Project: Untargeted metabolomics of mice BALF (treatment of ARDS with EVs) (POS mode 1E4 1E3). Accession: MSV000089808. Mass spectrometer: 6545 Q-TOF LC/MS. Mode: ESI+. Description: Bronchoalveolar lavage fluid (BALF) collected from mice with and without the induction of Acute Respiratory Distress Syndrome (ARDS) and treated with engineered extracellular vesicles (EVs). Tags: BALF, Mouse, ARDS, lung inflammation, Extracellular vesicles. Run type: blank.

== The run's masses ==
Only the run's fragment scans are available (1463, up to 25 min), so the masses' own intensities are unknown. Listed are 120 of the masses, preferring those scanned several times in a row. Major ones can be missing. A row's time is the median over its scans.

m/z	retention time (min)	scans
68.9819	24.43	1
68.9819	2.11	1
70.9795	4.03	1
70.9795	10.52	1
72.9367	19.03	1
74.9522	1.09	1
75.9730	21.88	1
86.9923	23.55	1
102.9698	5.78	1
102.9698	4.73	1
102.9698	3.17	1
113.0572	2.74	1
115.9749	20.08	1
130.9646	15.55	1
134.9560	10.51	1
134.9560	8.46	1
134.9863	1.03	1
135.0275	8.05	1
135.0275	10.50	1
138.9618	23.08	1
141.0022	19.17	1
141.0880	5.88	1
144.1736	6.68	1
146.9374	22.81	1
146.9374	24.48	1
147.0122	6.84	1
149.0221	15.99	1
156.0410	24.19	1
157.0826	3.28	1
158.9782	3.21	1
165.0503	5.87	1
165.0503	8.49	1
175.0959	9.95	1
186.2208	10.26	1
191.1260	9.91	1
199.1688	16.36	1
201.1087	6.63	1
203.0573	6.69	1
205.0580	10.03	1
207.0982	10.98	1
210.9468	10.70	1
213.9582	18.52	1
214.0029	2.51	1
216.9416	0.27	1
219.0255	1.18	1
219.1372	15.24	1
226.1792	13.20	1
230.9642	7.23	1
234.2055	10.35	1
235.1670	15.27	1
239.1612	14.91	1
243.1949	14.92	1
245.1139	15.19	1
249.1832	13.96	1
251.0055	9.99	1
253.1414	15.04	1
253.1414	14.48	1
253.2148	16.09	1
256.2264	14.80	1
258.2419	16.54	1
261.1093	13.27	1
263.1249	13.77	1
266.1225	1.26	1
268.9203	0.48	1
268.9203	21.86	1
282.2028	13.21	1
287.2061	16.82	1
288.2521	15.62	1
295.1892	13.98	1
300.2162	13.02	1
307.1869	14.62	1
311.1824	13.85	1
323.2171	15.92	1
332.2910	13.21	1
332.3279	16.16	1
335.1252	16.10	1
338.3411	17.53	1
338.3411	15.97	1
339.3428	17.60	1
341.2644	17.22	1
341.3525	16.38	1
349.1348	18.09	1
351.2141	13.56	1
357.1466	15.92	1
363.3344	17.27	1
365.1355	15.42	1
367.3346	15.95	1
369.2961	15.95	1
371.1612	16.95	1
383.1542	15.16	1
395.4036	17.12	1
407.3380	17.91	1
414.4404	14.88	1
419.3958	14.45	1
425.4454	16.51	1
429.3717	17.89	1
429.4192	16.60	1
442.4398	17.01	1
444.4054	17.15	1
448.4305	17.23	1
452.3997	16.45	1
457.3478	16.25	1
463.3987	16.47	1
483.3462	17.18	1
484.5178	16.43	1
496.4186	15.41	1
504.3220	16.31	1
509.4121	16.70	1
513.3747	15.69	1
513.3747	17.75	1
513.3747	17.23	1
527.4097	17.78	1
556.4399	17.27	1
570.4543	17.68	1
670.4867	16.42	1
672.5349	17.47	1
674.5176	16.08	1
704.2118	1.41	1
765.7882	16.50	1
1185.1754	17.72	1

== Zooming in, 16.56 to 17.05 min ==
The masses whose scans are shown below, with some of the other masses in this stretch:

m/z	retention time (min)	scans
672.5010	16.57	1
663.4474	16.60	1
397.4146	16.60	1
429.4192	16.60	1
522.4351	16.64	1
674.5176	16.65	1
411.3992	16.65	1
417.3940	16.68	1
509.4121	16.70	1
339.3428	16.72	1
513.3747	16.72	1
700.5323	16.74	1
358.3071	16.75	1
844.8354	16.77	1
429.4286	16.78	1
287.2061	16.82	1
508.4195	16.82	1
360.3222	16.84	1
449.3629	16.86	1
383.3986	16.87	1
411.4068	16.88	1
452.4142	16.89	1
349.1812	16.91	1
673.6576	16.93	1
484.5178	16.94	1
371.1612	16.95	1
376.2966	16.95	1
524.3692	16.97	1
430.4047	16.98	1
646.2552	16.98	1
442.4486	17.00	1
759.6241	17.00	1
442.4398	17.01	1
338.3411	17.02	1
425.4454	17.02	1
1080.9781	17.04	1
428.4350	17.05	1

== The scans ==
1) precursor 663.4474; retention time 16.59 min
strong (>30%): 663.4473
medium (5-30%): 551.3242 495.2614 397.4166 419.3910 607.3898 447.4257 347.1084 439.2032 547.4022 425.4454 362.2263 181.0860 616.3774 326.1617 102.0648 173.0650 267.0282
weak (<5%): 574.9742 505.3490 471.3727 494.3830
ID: Unassigned.

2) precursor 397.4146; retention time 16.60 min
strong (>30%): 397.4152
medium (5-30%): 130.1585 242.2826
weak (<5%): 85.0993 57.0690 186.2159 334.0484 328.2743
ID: C25H53N2O+; most likely C25H52N2O as [M+H]+. No structure assigned. Class: Organic carbonic acids and derivatives.
Fragment ions: 397.4152 precursor; 242.2826 C16H36N+; 130.1585 C8H20N+; 57.0690 C4H9+
Ranked candidates for C25H52N2O [M+H]+: CCCCCCCCCCCCCCCCNC(=O)NCCCCCCCC (in silico) 0.21; 1,1,3-tris(2-ethylhexyl)urea, CCCCC(CC)CNC(=O)N(CC(CC)CCCC)CC(CC)CCCC 0.04; other 0.75

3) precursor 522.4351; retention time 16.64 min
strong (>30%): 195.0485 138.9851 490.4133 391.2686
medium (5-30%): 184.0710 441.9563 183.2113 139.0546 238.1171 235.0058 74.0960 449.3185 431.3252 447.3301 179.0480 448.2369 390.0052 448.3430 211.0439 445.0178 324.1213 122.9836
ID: Not annotated.

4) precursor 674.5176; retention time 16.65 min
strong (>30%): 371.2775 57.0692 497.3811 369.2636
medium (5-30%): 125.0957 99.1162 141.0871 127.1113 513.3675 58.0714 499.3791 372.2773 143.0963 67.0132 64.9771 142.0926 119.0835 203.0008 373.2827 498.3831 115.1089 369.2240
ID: No confident match or formula.

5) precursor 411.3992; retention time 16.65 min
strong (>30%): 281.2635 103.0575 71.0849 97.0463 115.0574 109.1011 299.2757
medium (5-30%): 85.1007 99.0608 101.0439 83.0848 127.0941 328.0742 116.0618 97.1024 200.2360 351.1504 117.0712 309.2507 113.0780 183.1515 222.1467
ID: Unknown.

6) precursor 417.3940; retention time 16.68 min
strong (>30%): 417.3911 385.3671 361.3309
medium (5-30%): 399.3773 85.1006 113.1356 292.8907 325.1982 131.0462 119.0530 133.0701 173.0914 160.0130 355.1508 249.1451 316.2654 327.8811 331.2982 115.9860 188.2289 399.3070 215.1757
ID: Losses from the precursor: CH4O to 385.3671, C4H8 to 361.3309.

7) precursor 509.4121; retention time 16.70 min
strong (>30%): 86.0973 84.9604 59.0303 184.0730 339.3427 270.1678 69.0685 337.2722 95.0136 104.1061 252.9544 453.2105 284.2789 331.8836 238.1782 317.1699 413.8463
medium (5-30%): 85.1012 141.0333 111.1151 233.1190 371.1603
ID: Unassigned.

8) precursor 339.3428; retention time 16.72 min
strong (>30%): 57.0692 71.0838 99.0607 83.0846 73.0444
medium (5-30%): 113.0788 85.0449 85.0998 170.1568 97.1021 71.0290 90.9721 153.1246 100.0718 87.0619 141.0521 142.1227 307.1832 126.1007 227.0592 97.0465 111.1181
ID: No confident match or formula.

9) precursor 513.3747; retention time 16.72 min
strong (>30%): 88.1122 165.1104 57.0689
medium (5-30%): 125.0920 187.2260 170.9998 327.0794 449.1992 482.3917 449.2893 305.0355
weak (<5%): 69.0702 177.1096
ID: Unassigned.

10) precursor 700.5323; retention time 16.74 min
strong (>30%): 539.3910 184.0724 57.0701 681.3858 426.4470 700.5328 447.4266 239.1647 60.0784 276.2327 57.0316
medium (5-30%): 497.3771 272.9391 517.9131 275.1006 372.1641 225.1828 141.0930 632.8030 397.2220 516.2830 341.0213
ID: Level 4: C39H75NO7P+.
Fragment ions: 700.5328 precursor; 497.3771 C29H54O4P+; 276.2327 C18H30NO+; 239.1647 C14H23O3+; 225.1828 C14H25O2+; 184.0724 C5H15NO4P+; 57.0701 C4H9+

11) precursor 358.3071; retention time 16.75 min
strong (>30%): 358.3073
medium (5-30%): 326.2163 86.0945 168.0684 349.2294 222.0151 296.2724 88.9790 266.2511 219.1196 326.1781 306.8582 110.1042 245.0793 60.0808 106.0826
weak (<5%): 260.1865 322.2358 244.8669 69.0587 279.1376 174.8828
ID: Best ion formula, uncertain: C22H41NNaO+. Another ion of the same compound would help confirm this. Much of the strong signal is not assigned to this ion.

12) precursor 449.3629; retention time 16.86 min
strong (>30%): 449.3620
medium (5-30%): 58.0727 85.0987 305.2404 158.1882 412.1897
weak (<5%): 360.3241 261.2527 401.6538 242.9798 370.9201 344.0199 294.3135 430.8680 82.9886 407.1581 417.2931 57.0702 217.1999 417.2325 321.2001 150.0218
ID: Best ion formula, uncertain: C26H50NaO4+. Another ion of the same compound would help confirm this.

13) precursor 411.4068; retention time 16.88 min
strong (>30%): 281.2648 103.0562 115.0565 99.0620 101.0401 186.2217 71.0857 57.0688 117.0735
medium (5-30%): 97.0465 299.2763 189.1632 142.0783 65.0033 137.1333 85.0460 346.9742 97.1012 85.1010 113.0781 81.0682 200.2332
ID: No confident match or formula.

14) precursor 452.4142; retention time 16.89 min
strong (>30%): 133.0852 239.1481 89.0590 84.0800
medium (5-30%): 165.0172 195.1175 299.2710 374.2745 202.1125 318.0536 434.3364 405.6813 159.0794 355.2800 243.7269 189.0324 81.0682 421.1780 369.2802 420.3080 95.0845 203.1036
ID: No confident match or formula.

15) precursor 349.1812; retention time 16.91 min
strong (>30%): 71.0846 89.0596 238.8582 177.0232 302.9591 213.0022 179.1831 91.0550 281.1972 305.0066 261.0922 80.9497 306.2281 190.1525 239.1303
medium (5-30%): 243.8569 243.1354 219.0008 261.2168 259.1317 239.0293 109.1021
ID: Unassigned.

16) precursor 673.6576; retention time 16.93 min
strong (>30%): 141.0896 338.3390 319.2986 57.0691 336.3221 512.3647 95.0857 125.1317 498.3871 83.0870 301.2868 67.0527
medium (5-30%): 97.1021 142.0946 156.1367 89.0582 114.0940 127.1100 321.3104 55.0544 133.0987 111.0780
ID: Unknown.

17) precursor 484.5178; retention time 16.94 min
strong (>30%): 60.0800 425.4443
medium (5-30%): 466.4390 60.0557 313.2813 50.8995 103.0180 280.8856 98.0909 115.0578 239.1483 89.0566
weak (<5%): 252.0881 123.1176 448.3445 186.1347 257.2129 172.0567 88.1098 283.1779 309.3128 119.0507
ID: Losses from the precursor: C3H9N to 425.4443.

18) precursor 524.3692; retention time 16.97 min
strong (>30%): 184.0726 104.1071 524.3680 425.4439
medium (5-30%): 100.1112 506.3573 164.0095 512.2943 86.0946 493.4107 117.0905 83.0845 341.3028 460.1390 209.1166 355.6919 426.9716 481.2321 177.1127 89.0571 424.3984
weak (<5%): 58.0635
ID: The ion is C26H55NO7P+.
Fragment ions: 524.3680 precursor; 506.3573 C26H53NO6P+ loss of H2O; 341.3028 C21H41O3+; 209.1166 C12H17O3+; 184.0726 C5H15NO4P+; 164.0095 C4H7NO4P+; 117.0905 C6H13O2+; 104.1071 C5H14NO+; 100.1112 C6H14N+; 83.0845 C6H11+; 58.0635 C3H8N+

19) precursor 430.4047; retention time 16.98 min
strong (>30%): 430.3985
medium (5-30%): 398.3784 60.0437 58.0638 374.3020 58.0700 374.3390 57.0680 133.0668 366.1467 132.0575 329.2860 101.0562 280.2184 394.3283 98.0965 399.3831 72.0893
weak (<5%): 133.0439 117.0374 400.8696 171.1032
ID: The ion is C27H53NNaO+. Another ion of the same compound would help confirm this.

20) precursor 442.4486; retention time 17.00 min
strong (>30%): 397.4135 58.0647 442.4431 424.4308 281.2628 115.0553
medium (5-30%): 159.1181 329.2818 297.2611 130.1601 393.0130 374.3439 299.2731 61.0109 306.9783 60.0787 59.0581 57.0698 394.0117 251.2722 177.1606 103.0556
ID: No annotation.

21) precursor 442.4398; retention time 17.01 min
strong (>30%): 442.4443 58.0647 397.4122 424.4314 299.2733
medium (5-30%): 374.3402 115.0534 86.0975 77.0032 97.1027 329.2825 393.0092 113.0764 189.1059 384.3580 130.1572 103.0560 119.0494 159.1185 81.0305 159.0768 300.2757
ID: Not annotated.

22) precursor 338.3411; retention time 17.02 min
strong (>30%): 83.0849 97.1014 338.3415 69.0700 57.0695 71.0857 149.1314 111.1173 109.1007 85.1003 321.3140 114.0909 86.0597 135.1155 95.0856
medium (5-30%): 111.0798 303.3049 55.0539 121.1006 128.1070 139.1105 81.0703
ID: C22H44NO+; most likely C22H43NO as [M+H]+. No structure assigned. Class: Fatty Acyls.
Fragment ions: 338.3415 precursor; 321.3140 C22H41O+ loss of NH3; 303.3049 C22H39+ loss of H2O + NH3; 149.1314 C11H17+; 139.1105 C9H15O+; 135.1155 C10H15+; 128.1070 C7H14NO+; 121.1006 C9H13+; 114.0909 C6H12NO+; 111.1173 C8H15+; 111.0798 C7H11O+; 109.1007 C8H13+; 97.1014 C7H13+; 95.0856 C7H11+; 86.0597 C4H8NO+; 85.1003 C6H13+; 83.0849 C6H11+; 81.0703 C6H9+; 71.0857 C5H11+; 69.0700 C5H9+; 57.0695 C4H9+; 55.0539 C4H7+

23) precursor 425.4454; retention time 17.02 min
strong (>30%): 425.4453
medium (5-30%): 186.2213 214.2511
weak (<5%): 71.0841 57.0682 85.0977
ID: Likely 1-dodecyl-3-tetradecylurea, CCCCCCCCCCCCCCNC(=O)NCCCCCCCCCCCC or a close isomer (C27H56N2O, [M+H]+). Class: Organic carbonic acids and derivatives.
Fragment ions: 425.4453 precursor; 214.2511 C14H32N+; 186.2213 C12H28N+; 71.0841 C5H11+

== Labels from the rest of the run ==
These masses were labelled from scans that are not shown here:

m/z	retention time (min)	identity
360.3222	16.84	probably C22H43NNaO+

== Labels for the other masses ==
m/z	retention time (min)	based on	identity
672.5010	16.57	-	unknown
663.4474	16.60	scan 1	unknown
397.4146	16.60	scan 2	probably C25H52N2O [M+H]+
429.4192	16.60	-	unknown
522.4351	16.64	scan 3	unknown
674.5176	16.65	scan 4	unknown
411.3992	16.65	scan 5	unknown
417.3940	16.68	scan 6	unknown
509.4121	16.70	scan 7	unknown
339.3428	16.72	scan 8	unknown
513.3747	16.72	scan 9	unknown
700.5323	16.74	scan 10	C39H75NO7P+
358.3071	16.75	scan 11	tentatively C22H41NNaO+ (the spectrum may be mixed)
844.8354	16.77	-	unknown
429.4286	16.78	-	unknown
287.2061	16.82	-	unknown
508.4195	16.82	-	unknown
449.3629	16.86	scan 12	tentatively C26H50NaO4+
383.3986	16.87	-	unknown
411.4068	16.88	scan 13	unknown
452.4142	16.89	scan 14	unknown
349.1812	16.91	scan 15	unknown
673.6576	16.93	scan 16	unknown
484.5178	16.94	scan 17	unknown
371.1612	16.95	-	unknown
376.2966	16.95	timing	probably [M+K]+ of the molecule that gives 338.3411 (C22H43NO)
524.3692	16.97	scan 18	C26H55NO7P+
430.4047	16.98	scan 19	probably C27H53NNaO+
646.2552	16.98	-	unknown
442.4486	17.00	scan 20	unknown
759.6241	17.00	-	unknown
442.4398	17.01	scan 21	unknown
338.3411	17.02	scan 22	probably C22H43NO [M+H]+
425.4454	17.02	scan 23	likely 1-dodecyl-3-tetradecylurea or an isomer, C27H56N2O [M+H]+, usually a lab contaminant
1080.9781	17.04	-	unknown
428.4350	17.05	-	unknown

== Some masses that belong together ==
- At 17.02 min, 2 masses probably come from one molecule, C22H43NO: 338.3411 [M+H]+ and 376.2966 [M+K]+.